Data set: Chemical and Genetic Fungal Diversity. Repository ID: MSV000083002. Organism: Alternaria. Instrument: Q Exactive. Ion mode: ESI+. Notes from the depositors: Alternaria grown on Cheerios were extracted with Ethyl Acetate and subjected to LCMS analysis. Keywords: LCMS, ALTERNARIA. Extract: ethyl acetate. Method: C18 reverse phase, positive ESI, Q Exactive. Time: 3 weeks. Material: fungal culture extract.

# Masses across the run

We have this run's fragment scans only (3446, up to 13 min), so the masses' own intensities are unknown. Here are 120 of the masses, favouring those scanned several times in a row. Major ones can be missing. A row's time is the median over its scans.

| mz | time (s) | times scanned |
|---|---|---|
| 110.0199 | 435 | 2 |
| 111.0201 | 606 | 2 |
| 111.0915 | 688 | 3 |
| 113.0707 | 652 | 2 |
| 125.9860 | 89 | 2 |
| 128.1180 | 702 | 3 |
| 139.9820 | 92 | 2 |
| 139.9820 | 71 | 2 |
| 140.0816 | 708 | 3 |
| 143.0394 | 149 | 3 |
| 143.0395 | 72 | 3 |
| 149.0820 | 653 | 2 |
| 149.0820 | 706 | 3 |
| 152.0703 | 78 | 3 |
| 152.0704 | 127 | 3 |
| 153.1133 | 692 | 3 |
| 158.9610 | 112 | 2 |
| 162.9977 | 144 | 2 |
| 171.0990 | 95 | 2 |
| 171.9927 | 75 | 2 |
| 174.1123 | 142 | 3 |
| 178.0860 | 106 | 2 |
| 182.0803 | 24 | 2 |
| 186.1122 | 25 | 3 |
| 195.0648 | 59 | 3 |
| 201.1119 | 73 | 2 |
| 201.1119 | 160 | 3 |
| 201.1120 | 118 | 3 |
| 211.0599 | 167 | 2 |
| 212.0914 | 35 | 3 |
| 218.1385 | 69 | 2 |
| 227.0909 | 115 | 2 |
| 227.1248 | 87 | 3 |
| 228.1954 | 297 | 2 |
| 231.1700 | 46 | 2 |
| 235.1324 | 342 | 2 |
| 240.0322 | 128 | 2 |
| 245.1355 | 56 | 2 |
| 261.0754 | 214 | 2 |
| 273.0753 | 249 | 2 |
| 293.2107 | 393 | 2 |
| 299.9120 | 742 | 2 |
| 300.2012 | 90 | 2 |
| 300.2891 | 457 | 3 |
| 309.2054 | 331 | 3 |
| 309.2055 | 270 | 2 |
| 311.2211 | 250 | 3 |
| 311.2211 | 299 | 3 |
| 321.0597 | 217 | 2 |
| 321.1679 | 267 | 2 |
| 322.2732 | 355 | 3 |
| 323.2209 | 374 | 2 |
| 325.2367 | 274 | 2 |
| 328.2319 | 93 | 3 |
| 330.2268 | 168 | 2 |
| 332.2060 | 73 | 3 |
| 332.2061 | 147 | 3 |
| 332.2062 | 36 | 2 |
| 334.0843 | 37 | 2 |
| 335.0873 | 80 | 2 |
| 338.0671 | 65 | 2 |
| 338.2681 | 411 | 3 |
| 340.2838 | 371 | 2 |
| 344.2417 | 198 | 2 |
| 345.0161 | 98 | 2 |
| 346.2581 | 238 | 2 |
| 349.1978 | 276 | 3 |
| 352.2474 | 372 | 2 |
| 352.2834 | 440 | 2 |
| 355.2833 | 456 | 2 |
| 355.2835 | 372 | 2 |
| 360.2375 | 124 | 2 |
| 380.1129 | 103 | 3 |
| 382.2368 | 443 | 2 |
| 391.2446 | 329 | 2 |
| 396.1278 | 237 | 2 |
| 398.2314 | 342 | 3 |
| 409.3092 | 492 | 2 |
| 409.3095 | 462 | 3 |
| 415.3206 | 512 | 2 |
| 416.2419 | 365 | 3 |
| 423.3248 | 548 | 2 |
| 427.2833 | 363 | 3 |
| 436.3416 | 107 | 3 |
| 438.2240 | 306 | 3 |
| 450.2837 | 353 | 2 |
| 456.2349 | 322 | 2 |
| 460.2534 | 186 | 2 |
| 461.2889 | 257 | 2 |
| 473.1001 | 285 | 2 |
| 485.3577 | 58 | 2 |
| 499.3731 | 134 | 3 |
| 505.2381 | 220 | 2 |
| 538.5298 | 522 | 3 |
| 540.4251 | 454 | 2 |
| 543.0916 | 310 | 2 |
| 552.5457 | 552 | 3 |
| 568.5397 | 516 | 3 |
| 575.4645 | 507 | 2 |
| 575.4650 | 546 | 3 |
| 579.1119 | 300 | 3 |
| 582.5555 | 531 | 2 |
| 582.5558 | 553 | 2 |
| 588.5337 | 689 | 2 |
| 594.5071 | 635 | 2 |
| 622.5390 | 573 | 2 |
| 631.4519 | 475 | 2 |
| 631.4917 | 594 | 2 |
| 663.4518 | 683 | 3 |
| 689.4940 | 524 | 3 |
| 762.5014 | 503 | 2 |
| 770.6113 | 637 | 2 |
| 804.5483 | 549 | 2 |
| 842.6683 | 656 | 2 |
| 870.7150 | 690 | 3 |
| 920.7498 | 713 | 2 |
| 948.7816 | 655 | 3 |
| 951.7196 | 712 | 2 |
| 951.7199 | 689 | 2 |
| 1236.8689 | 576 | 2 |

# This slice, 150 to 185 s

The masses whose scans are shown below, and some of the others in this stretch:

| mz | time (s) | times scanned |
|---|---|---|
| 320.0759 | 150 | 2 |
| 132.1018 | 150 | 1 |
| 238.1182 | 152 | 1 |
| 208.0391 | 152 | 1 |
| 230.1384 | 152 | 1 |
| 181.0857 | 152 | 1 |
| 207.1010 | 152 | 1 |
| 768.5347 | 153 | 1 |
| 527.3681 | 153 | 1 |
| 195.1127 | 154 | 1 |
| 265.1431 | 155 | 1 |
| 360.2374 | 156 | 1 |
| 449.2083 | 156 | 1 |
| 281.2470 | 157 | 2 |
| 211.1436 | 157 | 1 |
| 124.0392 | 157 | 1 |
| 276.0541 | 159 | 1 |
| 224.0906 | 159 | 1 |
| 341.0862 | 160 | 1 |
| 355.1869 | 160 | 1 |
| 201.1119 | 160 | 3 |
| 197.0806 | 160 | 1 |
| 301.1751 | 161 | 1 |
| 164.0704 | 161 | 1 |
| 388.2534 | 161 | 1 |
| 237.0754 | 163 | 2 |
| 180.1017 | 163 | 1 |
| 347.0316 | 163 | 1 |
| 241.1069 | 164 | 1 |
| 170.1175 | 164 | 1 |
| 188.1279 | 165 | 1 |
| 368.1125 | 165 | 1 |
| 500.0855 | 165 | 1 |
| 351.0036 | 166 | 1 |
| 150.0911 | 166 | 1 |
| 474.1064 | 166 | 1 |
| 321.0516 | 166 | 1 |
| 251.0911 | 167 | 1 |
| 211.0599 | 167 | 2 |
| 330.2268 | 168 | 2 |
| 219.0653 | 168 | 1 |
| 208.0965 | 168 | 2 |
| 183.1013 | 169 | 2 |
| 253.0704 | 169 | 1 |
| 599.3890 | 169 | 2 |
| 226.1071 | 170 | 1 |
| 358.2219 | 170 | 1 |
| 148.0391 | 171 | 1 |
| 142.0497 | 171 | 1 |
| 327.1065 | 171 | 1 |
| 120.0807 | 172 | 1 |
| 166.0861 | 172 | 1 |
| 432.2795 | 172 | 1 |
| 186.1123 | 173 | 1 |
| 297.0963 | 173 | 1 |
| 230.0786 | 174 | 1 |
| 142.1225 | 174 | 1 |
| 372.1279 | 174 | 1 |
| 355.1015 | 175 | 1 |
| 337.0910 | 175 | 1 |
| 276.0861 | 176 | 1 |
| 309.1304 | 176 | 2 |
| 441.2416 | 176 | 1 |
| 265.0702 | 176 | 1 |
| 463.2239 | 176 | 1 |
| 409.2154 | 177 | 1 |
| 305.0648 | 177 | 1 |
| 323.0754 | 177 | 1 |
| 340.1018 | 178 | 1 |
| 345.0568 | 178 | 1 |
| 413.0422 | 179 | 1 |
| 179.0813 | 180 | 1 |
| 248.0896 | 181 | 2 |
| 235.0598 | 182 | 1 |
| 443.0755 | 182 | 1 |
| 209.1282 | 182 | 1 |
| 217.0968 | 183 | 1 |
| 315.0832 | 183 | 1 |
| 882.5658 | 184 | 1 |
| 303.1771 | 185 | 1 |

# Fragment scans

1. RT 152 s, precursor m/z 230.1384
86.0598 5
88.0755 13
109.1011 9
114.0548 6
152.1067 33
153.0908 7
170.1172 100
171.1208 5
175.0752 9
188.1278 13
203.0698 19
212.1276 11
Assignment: Ion formula C11H20NO4+; adduct and structure open.
Peak assignments:
  212.1276 C11H18NO3+
  188.1278 C9H18NO3+
  170.1172 C9H16NO2+
  153.0908 C9H13O2+
  152.1067 C9H14NO+
  114.0548 C5H8NO2+
  109.1011 C8H13+
  88.0755 C4H10NO+
  86.0598 C4H8NO+

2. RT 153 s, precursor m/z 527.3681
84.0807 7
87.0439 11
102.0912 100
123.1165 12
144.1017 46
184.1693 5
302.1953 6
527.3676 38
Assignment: Ion C28H51N2O7+, likely [M+H]+ of C28H50N2O7; structure open.
Structure candidates for C28H50N2O7 [M+H]+, most likely first:
  0.13 CC(=O)OCCN1C(C)(C)CC(OC(=O)CCC(=O)OC2CC(C)(C)N(CCO)C(C)(C)C2)CC1(C)C (in silico)
  0.87 not listed
Peak assignments:
  527.3676 C28H51N2O7+ precursor
  302.1953 C15H28NO5+
  184.1693 C11H22NO+
  144.1017 C7H14NO2+
  123.1165 C9H15+
  102.0912 C5H12NO+
  87.0439 C4H7O2+
  84.0807 C5H10N+

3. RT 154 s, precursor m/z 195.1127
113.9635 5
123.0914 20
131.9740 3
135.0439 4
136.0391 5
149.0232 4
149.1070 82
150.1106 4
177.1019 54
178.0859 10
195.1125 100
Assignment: Ion formula C10H15N2O2+; adduct and structure open.
Structure candidates for C10H14N2O2 [M+H]+, most likely first:
  0.11 3-ethyl-4-(1H-imidazol-5-ylmethyl)oxolan-2-one, CCC1C(=O)OCC1Cc1cnc[nH]1
  0.07 Laccarin, CC(O)=C1C(O)=NC2C1=NCCC2C
  0.04 3-(4,5,6,7-tetrahydro-1H-benzimidazol-2-yl)propanoic acid, O=C(O)CCc1nc2c([nH]1)CCCC2
  0.78 not listed
Peak assignments:
  195.1125 C10H15N2O2+ precursor
  178.0859 C10H12NO2+
  177.1019 C10H13N2O+
  149.1070 C9H13N2+
  136.0391 C7H6NO2+
  135.0439 C8H7O2+
  123.0914 C7H11N2+

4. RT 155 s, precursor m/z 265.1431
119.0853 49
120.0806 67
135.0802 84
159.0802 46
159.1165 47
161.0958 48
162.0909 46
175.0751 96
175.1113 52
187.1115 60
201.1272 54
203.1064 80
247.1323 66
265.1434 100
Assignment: Formula only (level 4): ion C15H21O4+; adduct uncertain.
Peak assignments:
  265.1434 C15H21O4+ precursor
  247.1323 C15H19O3+
  203.1064 C13H15O2+
  201.1272 C14H17O+
  187.1115 C13H15O+
  175.1113 C12H15O+
  175.0751 C11H11O2+
  161.0958 C11H13O+
  159.1165 C12H15+
  159.0802 C11H11O+
  135.0802 C9H11O+
  119.0853 C9H11+

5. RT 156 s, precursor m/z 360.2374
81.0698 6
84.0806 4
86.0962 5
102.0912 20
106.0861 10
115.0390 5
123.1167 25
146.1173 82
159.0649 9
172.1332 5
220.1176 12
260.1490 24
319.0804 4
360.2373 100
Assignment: Ion C18H34NO6+, likely [M+H]+ of C18H33NO6; structure open.
Structure candidates for C18H33NO6 [M+H]+, most likely first:
  0.04 COC(=O)CCC(=O)OC1CC(C)(C)N(OCC(C)(C)O)C(C)(C)C1
  0.03 CC(C)(O)CON1C(C)(C)CC(OC(=O)CCCC(=O)O)CC1(C)C
  0.03 CC1(C)CC(O)CC(C)(C)N1CCOCCOC(=O)CCCC(=O)O (in silico)
  0.90 not listed
Peak assignments:
  360.2373 C18H34NO6+ precursor
  260.1490 C12H22NO5+
  220.1176 C9H18NO5+
  172.1332 C9H18NO2+
  159.0649 C7H11O4+
  146.1173 C7H16NO2+
  123.1167 C9H15+
  115.0390 C5H7O3+
  106.0861 C4H12NO2+
  102.0912 C5H12NO+
  86.0962 C5H12N+
  84.0806 C5H10N+
  81.0698 C6H9+

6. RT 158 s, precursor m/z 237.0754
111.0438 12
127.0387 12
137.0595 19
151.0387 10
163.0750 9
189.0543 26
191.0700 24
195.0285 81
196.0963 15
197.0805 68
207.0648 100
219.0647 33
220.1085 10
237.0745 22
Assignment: Ion C12H13O5+, likely [M+H]+ of C12H12O5; structure open.
Peak assignments:
  237.0745 C12H13O5+ precursor
  219.0647 C12H11O4+
  207.0648 C11H11O4+
  195.0285 C9H7O5+
  191.0700 C11H11O3+
  189.0543 C11H9O3+
  163.0750 C10H11O2+
  151.0387 C8H7O3+
  137.0595 C8H9O2+
  127.0387 C6H7O3+
  111.0438 C6H7O2+

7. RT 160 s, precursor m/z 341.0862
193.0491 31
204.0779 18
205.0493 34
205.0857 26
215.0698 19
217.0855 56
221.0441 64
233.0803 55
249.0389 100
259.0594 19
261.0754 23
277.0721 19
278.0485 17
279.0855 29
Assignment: Level 4: C15H16O9 | [M+H]+.
Peak assignments:
  279.0855 C14H15O6+
  261.0754 C14H13O5+
  259.0594 C14H11O5+
  249.0389 C12H9O6+
  233.0803 C13H13O4+
  221.0441 C11H9O5+
  217.0855 C13H13O3+
  215.0698 C13H11O3+
  205.0857 C12H13O3+
  205.0493 C11H9O4+
  204.0779 C12H12O3+•
  193.0491 C10H9O4+

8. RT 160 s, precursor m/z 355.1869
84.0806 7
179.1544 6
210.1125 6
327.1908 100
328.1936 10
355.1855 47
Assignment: Ion formula C17H27N2O6+; adduct and structure open.
Peak assignments:
  355.1855 C17H27N2O6+ precursor
  327.1908 C16H27N2O5+
  210.1125 C11H16NO3+
  179.1544 C11H19N2+
  84.0806 C5H10N+

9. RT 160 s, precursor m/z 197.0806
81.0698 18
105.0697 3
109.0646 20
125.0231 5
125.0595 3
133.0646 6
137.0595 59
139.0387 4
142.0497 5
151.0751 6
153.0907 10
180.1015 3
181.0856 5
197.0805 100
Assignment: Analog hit: Terrein | CCCC1CC(=O)C(=O)C1=O | [M+H]+ | delta +42.0106 | +C2H2O. Formula C10H12O4, [M+H]+. The link is tentative.
Peak assignments:
  197.0805 C10H13O4+ precursor
  151.0751 C9H11O2+
  137.0595 C8H9O2+
  133.0646 C9H9O+
  109.0646 C7H9O+
  81.0698 C6H9+

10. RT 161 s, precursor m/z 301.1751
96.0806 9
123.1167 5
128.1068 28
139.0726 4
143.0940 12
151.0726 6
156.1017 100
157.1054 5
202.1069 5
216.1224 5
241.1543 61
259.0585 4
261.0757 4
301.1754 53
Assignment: Level 4: C14H24N2O5 | [M+H]+.
Peak assignments:
  301.1754 C14H25N2O5+ precursor
  241.1543 C12H21N2O3+
  216.1224 C10H18NO4+
  202.1069 C9H16NO4+
  156.1017 C8H14NO2+
  128.1068 C7H14NO+
  123.1167 C9H15+
  96.0806 C6H10N+

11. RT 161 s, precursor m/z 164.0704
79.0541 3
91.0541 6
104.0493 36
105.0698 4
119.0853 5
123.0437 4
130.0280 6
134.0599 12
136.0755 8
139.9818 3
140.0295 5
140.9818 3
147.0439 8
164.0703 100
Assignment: Ion formula C9H10NO2+; adduct and structure open.
Peak assignments:
  164.0703 C9H10NO2+ precursor
  147.0439 C9H7O2+
  136.0755 C8H10NO+
  134.0599 C8H8NO+
  123.0437 C7H7O2+
  105.0698 C8H9+
  104.0493 C7H6N+
  91.0541 C7H7+
  79.0541 C6H7+

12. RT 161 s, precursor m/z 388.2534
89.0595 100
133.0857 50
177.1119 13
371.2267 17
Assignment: Best structure, with high confidence: Octaethylene glycol, OCCOCCOCCOCCOCCOCCOCCOCCO (C16H34O9, [M+NH4]+). Class: Organooxygen compounds.
Structure candidates for C16H34O9 [M+NH4]+, most likely first:
  0.90 Octaethylene glycol, OCCOCCOCCOCCOCCOCCOCCOCCO
  0.10 not listed
Peak assignments:
  371.2267 C16H35O9+
  177.1119 C8H17O4+ from *CCOCCOCCOCCO
  133.0857 C6H13O3+ from *CCOCCOCCO
  89.0595 C4H9O2+ from *CCOCCO

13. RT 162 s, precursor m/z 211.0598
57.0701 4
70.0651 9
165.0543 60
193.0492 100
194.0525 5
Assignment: Ion C10H11O5+, likely [M+H]+ of C10H10O5; structure open.
Peak assignments:
  193.0492 C10H9O4+
  165.0543 C9H9O3+

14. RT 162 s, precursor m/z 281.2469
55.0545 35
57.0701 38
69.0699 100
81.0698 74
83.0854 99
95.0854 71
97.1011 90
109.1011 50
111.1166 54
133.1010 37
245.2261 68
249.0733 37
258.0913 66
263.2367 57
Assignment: [M+H]+ of FA 18:2, C18H32O2; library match, given at the level the spectrum supports. Class: fatty acid.
Peak assignments:
  263.2367 C18H31O+
  245.2261 C18H29+
  133.1010 C10H13+
  111.1166 C8H15+
  109.1011 C8H13+
  97.1011 C7H13+
  95.0854 C7H11+
  83.0854 C6H11+
  81.0698 C6H9+
  69.0699 C5H9+
  57.0701 C4H9+

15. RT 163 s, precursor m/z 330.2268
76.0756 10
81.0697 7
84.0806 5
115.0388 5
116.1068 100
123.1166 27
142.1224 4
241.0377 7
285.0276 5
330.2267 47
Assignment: Ion C17H32NO5+, likely [M+H]+ of C17H31NO5; structure open. Class: Fatty Acyls.
Structure candidates for C17H31NO5 [M+H]+, most likely first:
  0.09 COCCN1C(C)(C)CC(OC(=O)CCCC(=O)O)CC1(C)C (in silico)
  0.06 COCCN1C(C)(C)CC(OC(=O)CCC(=O)OC)CC1(C)C (in silico)
  0.85 not listed
Peak assignments:
  330.2267 C17H32NO5+ precursor
  142.1224 C8H16NO+
  123.1166 C9H15+
  116.1068 C6H14NO+
  115.0388 C5H7O3+
  84.0806 C5H10N+
  81.0697 C6H9+
  76.0756 C3H10NO+

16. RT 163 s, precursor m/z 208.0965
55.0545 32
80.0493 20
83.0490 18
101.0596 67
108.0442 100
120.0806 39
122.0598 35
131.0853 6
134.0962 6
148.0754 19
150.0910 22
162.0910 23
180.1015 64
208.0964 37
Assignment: Ion formula C11H14NO3+; adduct and structure open.
Structure candidates, most likely first:
  0.06 5-[2-formyl-5-(hydroxymethyl)pyrrol-1-yl]pentanoic acid, O=Cc1ccc(CO)n1CCCCC(=O)O as [M+H-H2O]+ (in silico)
  0.06 CC(C)C1C(=O)OCc2ccc(C=O)n21 as [M+H]+
  0.03 CC(CC(=O)O)Cn1c(C=O)ccc1CO as [M+H-H2O]+ (in silico)
  0.85 not listed
Peak assignments:
  208.0964 C11H14NO3+ precursor
  180.1015 C10H14NO2+
  162.0910 C10H12NO+
  150.0910 C9H12NO+
  148.0754 C9H10NO+
  134.0962 C9H12N+
  131.0853 C10H11+
  122.0598 C7H8NO+
  120.0806 C8H10N+
  108.0442 C6H6NO+
  101.0596 C5H9O2+
  83.0490 C5H7O+
  80.0493 C5H6N+
  55.0545 C4H7+

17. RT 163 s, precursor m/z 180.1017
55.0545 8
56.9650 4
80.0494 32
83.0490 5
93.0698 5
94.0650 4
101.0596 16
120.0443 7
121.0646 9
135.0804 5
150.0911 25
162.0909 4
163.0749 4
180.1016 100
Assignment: Ion formula C10H14NO2+; adduct and structure open.
Peak assignments:
  180.1016 C10H14NO2+ precursor
  163.0749 C10H11O2+
  162.0909 C10H12NO+
  150.0911 C9H12NO+
  135.0804 C9H11O+
  121.0646 C8H9O+
  120.0443 C7H6NO+
  101.0596 C5H9O2+
  94.0650 C6H8N+
  93.0698 C7H9+
  83.0490 C5H7O+
  80.0494 C5H6N+
  55.0545 C4H7+

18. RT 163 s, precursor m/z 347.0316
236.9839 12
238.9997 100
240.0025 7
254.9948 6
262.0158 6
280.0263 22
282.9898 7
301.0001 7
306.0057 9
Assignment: Probably not a sample metabolite as such: iron adduct ion, FeC14H15N2O5+.

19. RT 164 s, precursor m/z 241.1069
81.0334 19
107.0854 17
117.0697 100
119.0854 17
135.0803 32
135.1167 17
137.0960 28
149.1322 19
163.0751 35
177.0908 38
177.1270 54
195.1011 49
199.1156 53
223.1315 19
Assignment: Ion C12H17O5+, likely [M+H]+ of C12H16O5; structure open.
Structure candidates for C12H16O5 [M+H]+, most likely first:
  0.18 2-carboxyethyl-5-furanpentanoic acid, O=C(O)CCCCc1ccc(CCC(=O)O)o1
  0.04 3-methyl-5-carboxypropyl-2-furanpropanoic acid, Cc1cc(CCCC(=O)O)oc1CCC(=O)O
  0.78 not listed
Peak assignments:
  195.1011 C11H15O3+
  177.0908 C11H13O2+
  163.0751 C10H11O2+
  137.0960 C9H13O+
  135.1167 C10H15+
  135.0803 C9H11O+
  119.0854 C9H11+
  117.0697 C9H9+
  107.0854 C8H11+
  81.0334 C5H5O+

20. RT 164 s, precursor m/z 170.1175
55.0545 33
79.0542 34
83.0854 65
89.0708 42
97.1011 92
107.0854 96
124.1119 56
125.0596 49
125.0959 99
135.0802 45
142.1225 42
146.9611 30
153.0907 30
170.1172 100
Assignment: Ion formula C9H16NO2+; adduct and structure open.
Peak assignments:
  170.1172 C9H16NO2+ precursor
  153.0907 C9H13O2+
  142.1225 C8H16NO+
  135.0802 C9H11O+
  125.0959 C8H13O+
  125.0596 C7H9O2+
  124.1119 C8H14N+
  107.0854 C8H11+
  97.1011 C7H13+
  83.0854 C6H11+
  79.0542 C6H7+
  55.0545 C4H7+

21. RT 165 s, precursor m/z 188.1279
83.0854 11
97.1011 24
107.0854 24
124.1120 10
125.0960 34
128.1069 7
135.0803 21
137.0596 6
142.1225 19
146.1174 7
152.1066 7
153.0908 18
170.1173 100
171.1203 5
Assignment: Tentatively 9-amino-9-oxononanoic acid, NC(=O)CCCCCCCC(=O)O (C9H17NO3, [M+H]+). Class: Fatty Acyls.
Structure candidates for C9H17NO3 [M+H]+, most likely first:
  0.51 9-amino-9-oxononanoic acid, NC(=O)CCCCCCCC(=O)O
  0.07 8-amino-7-oxononanoic acid, CC(N)C(=O)CCCCCC(=O)O
  0.05 8-amino-2-methyl-8-oxooctanoic acid, CC(CCCCCC(N)=O)C(=O)O
  0.37 not listed
Peak assignments:
  170.1173 C9H16NO2+
  153.0908 C9H13O2+
  152.1066 C9H14NO+
  146.1174 C7H16NO2+
  142.1225 C8H16NO+
  135.0803 C9H11O+
  128.1069 C7H14NO+
  125.0960 C8H13O+
  124.1120 C8H14N+
  107.0854 C8H11+
  97.1011 C7H13+
  83.0854 C6H11+

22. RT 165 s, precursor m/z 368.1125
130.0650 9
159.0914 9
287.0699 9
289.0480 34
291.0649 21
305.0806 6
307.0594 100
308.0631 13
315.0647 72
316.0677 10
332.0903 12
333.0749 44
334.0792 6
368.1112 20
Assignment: Ion C20H18NO6+, likely [M+H]+ of C20H17NO6; structure open.
Structure candidates for C20H17NO6 [M+H]+, most likely first:
  0.09 CC(O)C1(N)CC(=O)c2c(O)c3c(c(O)c2C1)C(=O)c1ccccc1C3=O (in silico)
  0.05 CC(=O)C1Cc2c(O)c3c(c(O)c2C(N)(O)C1)C(=O)c1ccccc1C3=O
  0.05 NCC(=O)C1Cc2c(O)c3c(c(O)c2C(O)C1)C(=O)c1ccccc1C3=O
  0.81 not listed
Peak assignments:
  368.1112 C20H18NO6+ precursor
  333.0749 C20H13O5+
  332.0903 C20H14NO4+
  315.0647 C20H11O4+
  307.0594 C18H11O5+
  305.0806 C19H13O4+
  291.0649 C18H11O4+
  287.0699 C19H11O3+
  130.0650 C9H8N+

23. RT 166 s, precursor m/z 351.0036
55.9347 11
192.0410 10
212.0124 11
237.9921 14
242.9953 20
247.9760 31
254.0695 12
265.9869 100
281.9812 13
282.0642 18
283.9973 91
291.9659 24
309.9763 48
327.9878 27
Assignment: Probably not a sample metabolite as such: iron adduct ion, FeC13H13NO7+.

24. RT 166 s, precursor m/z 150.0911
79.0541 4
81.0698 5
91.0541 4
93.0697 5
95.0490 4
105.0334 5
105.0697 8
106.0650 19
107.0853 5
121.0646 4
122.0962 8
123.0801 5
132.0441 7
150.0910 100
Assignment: Ion formula C9H12NO+; adduct and structure open.
Peak assignments:
  150.0910 C9H12NO+ precursor
  123.0801 C8H11O+
  122.0962 C8H12N+
  121.0646 C8H9O+
  107.0853 C8H11+
  106.0650 C7H8N+
  105.0697 C8H9+
  105.0334 C7H5O+
  95.0490 C6H7O+
  93.0697 C7H9+
  91.0541 C7H7+
  81.0698 C6H9+
  79.0541 C6H7+

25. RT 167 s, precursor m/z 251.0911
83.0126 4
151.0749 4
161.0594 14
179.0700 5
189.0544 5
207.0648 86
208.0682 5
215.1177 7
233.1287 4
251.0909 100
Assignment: Ion C13H15O5+, likely [M+H]+ of C13H14O5; structure open.
Peak assignments:
  251.0909 C13H15O5+ precursor
  207.0648 C11H11O4+
  189.0544 C11H9O3+
  179.0700 C10H11O3+
  161.0594 C10H9O2+
  151.0749 C9H11O2+
  83.0126 C4H3O2+

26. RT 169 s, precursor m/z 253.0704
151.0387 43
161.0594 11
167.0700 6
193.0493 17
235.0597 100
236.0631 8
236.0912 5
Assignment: Ion C12H13O6+, likely [M+H]+ of C12H12O6; structure open.
Structure candidates for C12H12O6 [M+H]+, most likely first:
  0.10 Cc1cc(O)cc2c1C(=O)CC(O)(CC(=O)O)O2 (in silico)
  0.06 5-(2,4-dihydroxy-6-methylphenyl)-3,5-dioxopentanoic acid, Cc1cc(O)cc(O)c1C(=O)CC(=O)CC(=O)O
  0.06 CC1(O)CC(=O)c2c(CC(=O)O)cc(O)cc2O1 (in silico)
  0.78 not listed
Peak assignments:
  235.0597 C12H11O5+
  193.0493 C10H9O4+
  167.0700 C9H11O3+
  161.0594 C10H9O2+
  151.0387 C8H7O3+

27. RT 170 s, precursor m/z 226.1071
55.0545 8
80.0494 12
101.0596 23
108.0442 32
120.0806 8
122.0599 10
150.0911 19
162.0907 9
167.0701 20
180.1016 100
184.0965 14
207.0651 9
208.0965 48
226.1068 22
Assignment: Ion C11H16NO4+, likely [M+H]+ of C11H15NO4; structure open.
Structure candidates for C11H15NO4 [M+H]+, most likely first:
  0.11 5-[2-formyl-5-(hydroxymethyl)pyrrol-1-yl]pentanoic acid, O=Cc1ccc(CO)n1CCCCC(=O)O (in silico)
  0.89 not listed
Peak assignments:
  226.1068 C11H16NO4+ precursor
  208.0965 C11H14NO3+
  184.0965 C9H14NO3+
  180.1016 C10H14NO2+
  167.0701 C9H11O3+
  162.0907 C10H12NO+
  150.0911 C9H12NO+
  122.0599 C7H8NO+
  120.0806 C8H10N+
  108.0442 C6H6NO+
  101.0596 C5H9O2+
  80.0494 C5H6N+
  55.0545 C4H7+

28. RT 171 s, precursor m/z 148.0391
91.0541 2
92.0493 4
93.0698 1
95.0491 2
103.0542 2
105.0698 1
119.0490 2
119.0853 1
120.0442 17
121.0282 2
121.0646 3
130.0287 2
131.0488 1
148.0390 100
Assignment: Ion formula C8H6NO2+; adduct and structure open.
Structure candidates for C8H5NO2 [M+H]+, most likely first:
  0.22 Isatin, O=C1C(O)=Nc2ccccc21
  0.09 Phthalimide, O=C1N=C(O)c2ccccc21
  0.69 not listed
Peak assignments:
  148.0390 C8H6NO2+ precursor
  121.0282 C7H5O2+
  120.0442 C7H6NO+
  92.0493 C6H6N+

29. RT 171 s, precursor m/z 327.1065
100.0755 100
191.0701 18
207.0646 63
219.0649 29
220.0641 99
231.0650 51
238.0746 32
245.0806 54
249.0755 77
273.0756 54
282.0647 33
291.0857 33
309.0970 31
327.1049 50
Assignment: Mass differences fit H2O to 309.0970, 2 H2O to 291.0857, 3 H2O to 273.0756. By mass alone: 100.0755 C5H10NO+. No formula scored well. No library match.

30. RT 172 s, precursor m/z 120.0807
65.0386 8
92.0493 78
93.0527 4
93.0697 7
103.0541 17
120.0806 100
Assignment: Ion formula C8H10N+; adduct and structure open. May be an in-source fragment.
Peak assignments:
  120.0806 C8H10N+ precursor
  103.0541 C8H7+
  93.0697 C7H9+
  92.0493 C6H6N+
  65.0386 C5H5+

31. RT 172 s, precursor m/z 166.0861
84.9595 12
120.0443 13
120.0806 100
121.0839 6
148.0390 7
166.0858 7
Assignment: Ion formula C9H12NO2+; adduct and structure open. Class: Carboxylic acids and derivatives. May be an in-source fragment.
Peak assignments:
  166.0858 C9H12NO2+ precursor
  120.0806 C8H10N+
  120.0443 C7H6NO+

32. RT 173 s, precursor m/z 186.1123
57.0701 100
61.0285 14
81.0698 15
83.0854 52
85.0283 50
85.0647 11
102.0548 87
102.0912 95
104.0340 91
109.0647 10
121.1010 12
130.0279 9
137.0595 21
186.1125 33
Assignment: Ion formula C9H16NO3+; adduct and structure open.
Peak assignments:
  186.1125 C9H16NO3+ precursor
  137.0595 C8H9O2+
  109.0647 C7H9O+
  104.0340 C3H6NO3+
  102.0912 C5H12NO+
  102.0548 C4H8NO2+
  85.0647 C5H9O+
  85.0283 C4H5O2+
  83.0854 C6H11+
  81.0698 C6H9+
  61.0285 C2H5O2+
  57.0701 C4H9+

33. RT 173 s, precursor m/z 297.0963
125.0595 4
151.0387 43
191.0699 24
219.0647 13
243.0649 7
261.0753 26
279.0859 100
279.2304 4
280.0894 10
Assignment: Ion C14H17O7+, likely [M+H]+ of C14H16O7; structure open.
Structure candidates for C14H16O7 [M+H]+, most likely first:
  0.10 Cc1cc(O)cc2c1C(=O)CC(O)(CC(O)CC(=O)O)O2 (in silico)
  0.09 CC(=O)Oc1cc(O)c(C)cc1C(=O)CC(O)CC(=O)O
  0.81 not listed
Peak assignments:
  279.0859 C14H15O6+
  261.0753 C14H13O5+
  243.0649 C14H11O4+
  219.0647 C12H11O4+
  191.0699 C11H11O3+
  151.0387 C8H7O3+
  125.0595 C7H9O2+

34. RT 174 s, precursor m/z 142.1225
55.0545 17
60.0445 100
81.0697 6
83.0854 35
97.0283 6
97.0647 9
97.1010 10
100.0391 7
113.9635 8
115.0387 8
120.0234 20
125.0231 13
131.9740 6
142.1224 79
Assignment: Ion C8H16NO+, likely [M+H]+ of C8H15NO; structure open.
Structure candidates for C8H15NO [M+H]+, most likely first:
  0.47 N-Cyclohexylacetamide, CC(=O)NC1CCCCC1
  0.53 not listed
Peak assignments:
  142.1224 C8H16NO+ precursor
  97.1010 C7H13+
  97.0647 C6H9O+
  83.0854 C6H11+
  81.0697 C6H9+
  60.0445 C2H6NO+
  55.0545 C4H7+

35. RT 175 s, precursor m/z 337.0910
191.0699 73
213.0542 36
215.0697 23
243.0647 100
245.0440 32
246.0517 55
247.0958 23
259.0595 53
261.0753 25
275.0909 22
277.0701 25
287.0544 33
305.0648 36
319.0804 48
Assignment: Ion formula C16H17O8+; adduct and structure open.
Peak assignments:
  319.0804 C16H15O7+
  305.0648 C15H13O7+
  287.0544 C15H11O6+
  277.0701 C14H13O6+
  275.0909 C15H15O5+
  261.0753 C14H13O5+
  259.0595 C14H11O5+
  247.0958 C14H15O4+
  246.0517 C13H10O5+•
  245.0440 C13H9O5+
  243.0647 C14H11O4+
  215.0697 C13H11O3+
  213.0542 C13H9O3+
  191.0699 C11H11O3+

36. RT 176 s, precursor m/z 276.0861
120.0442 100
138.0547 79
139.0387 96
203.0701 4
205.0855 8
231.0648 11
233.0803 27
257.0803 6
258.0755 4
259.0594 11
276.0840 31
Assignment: Ion C14H14NO5+, likely [M+H]+ of C14H13NO5; structure open.
Peak assignments:
  276.0840 C14H14NO5+ precursor
  259.0594 C14H11O5+
  258.0755 C14H12NO4+
  233.0803 C13H13O4+
  231.0648 C13H11O4+
  205.0855 C12H13O3+
  203.0701 C12H11O3+
  139.0387 C7H7O3+
  138.0547 C7H8NO2+
  120.0442 C7H6NO+

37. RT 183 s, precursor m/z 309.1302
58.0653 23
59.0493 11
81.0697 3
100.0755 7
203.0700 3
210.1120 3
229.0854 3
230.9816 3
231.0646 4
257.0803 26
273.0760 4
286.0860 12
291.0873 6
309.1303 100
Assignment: Best ion formula, uncertain: C14H22NaO6+. A better scan would help confirm this.

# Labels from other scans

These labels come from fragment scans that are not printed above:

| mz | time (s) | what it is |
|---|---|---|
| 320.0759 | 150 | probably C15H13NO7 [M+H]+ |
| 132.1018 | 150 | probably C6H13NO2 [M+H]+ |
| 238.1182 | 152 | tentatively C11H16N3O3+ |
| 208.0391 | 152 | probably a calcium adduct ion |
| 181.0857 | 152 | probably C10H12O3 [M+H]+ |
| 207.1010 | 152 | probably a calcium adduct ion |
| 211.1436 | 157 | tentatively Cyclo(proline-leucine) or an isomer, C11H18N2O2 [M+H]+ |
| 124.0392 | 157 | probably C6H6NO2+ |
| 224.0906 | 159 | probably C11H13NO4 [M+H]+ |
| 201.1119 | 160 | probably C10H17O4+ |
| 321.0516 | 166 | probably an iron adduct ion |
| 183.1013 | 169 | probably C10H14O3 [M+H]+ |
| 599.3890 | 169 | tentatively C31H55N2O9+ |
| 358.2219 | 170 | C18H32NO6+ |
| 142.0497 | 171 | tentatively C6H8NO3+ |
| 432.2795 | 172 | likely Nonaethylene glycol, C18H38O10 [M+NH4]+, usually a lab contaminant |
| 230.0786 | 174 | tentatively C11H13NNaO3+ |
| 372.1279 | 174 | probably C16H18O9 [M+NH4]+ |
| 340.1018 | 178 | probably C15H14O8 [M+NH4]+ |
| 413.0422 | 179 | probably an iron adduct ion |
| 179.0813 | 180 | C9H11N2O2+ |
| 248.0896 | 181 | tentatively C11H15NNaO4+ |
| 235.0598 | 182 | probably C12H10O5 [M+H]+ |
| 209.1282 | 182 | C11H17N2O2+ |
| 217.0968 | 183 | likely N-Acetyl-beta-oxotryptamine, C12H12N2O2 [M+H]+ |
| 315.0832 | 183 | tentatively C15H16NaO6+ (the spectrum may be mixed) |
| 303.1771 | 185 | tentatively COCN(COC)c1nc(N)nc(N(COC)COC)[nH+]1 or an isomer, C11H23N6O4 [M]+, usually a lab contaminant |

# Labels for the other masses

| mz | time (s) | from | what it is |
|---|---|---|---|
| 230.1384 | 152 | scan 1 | C11H20NO4+ |
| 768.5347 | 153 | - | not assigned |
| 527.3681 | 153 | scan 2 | probably C28H50N2O7 [M+H]+ |
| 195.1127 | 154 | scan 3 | C10H15N2O2+ |
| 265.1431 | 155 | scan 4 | C15H21O4+ |
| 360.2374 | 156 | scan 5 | probably C18H33NO6 [M+H]+ |
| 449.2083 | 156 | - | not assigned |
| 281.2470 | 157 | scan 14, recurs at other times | putatively FA 18:2, C18H32O2 [M+H]+ (perhaps background, or a peak's tail) |
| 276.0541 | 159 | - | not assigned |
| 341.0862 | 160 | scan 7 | probably C15H16O9 [M+H]+ |
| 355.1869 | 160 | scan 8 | C17H27N2O6+ |
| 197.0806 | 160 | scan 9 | probably C10H12O4 [M+H]+ |
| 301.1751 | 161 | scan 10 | probably C14H24N2O5 [M+H]+ |
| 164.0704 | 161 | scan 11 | C9H10NO2+ |
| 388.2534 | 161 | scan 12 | Octaethylene glycol, C16H34O9 [M+NH4]+, usually a lab contaminant |
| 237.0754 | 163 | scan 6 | probably C12H12O5 [M+H]+ |
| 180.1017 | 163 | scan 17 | C10H14NO2+ |
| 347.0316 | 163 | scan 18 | probably an iron adduct ion |
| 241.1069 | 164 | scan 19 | probably C12H16O5 [M+H]+ |
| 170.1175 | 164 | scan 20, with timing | probably [M+H-H2O]+ of the molecule that gives 188.1279 (tentatively 9-amino-9-oxononanoic acid) |
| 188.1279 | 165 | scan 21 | tentatively 9-amino-9-oxononanoic acid, C9H17NO3 [M+H]+ |
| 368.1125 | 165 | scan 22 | probably C20H17NO6 [M+H]+ |
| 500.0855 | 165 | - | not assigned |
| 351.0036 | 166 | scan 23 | probably an iron adduct ion |
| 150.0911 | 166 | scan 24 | C9H12NO+ |
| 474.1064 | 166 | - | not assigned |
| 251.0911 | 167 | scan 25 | probably C13H14O5 [M+H]+ |
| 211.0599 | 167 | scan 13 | probably C10H10O5 [M+H]+ |
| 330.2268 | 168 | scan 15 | probably C17H31NO5 [M+H]+ |
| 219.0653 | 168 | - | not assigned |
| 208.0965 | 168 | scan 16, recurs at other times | C11H14NO3+ (perhaps background, or a peak's tail) |
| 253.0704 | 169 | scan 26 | probably C12H12O6 [M+H]+ |
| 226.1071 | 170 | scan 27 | probably C11H15NO4 [M+H]+ |
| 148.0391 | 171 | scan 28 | C8H6NO2+ |
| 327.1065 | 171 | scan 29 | not assigned |
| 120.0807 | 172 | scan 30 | C8H10N+ |
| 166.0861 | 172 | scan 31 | C9H12NO2+ |
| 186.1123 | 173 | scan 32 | C9H16NO3+ |
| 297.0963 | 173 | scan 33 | probably C14H16O7 [M+H]+ |
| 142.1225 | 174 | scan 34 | probably C8H15NO [M+H]+ |
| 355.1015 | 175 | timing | probably [M+H]+ of the molecule that gives 372.1279 (C16H18O9) |
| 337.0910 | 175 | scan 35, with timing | probably [M+H-H2O]+ of the molecule that gives 372.1279 (C16H18O9) |
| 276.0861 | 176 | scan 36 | probably C14H13NO5 [M+H]+ |
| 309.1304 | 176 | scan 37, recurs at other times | tentatively C14H22NaO6+ (perhaps background, or a peak's tail) |
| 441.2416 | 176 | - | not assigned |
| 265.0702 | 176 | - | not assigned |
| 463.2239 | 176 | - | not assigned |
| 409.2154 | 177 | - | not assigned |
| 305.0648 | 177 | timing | probably [M+H-H2O]+ of the molecule that gives 340.1018 (C15H14O8) |
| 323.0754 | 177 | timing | probably [M+H]+ of the molecule that gives 340.1018 (C15H14O8) |
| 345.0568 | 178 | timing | probably [M+Na]+ of the molecule that gives 340.1018 (C15H14O8) |
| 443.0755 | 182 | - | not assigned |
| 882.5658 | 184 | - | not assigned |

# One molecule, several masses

- At 165 s, 2 masses probably come from one molecule, tentatively 9-amino-9-oxononanoic acid (C9H17NO3): 188.1279 [M+H]+ and 170.1175 [M+H-H2O]+.
- At 174 s, 3 masses probably come from one molecule, C16H18O9: 372.1279 [M+NH4]+, 355.1015 [M+H]+ and 337.0910 [M+H-H2O]+.
- At 178 s, 4 masses probably come from one molecule, C15H14O8: 340.1018 [M+NH4]+, 323.0754 [M+H]+, 345.0568 [M+Na]+ and 305.0648 [M+H-H2O]+.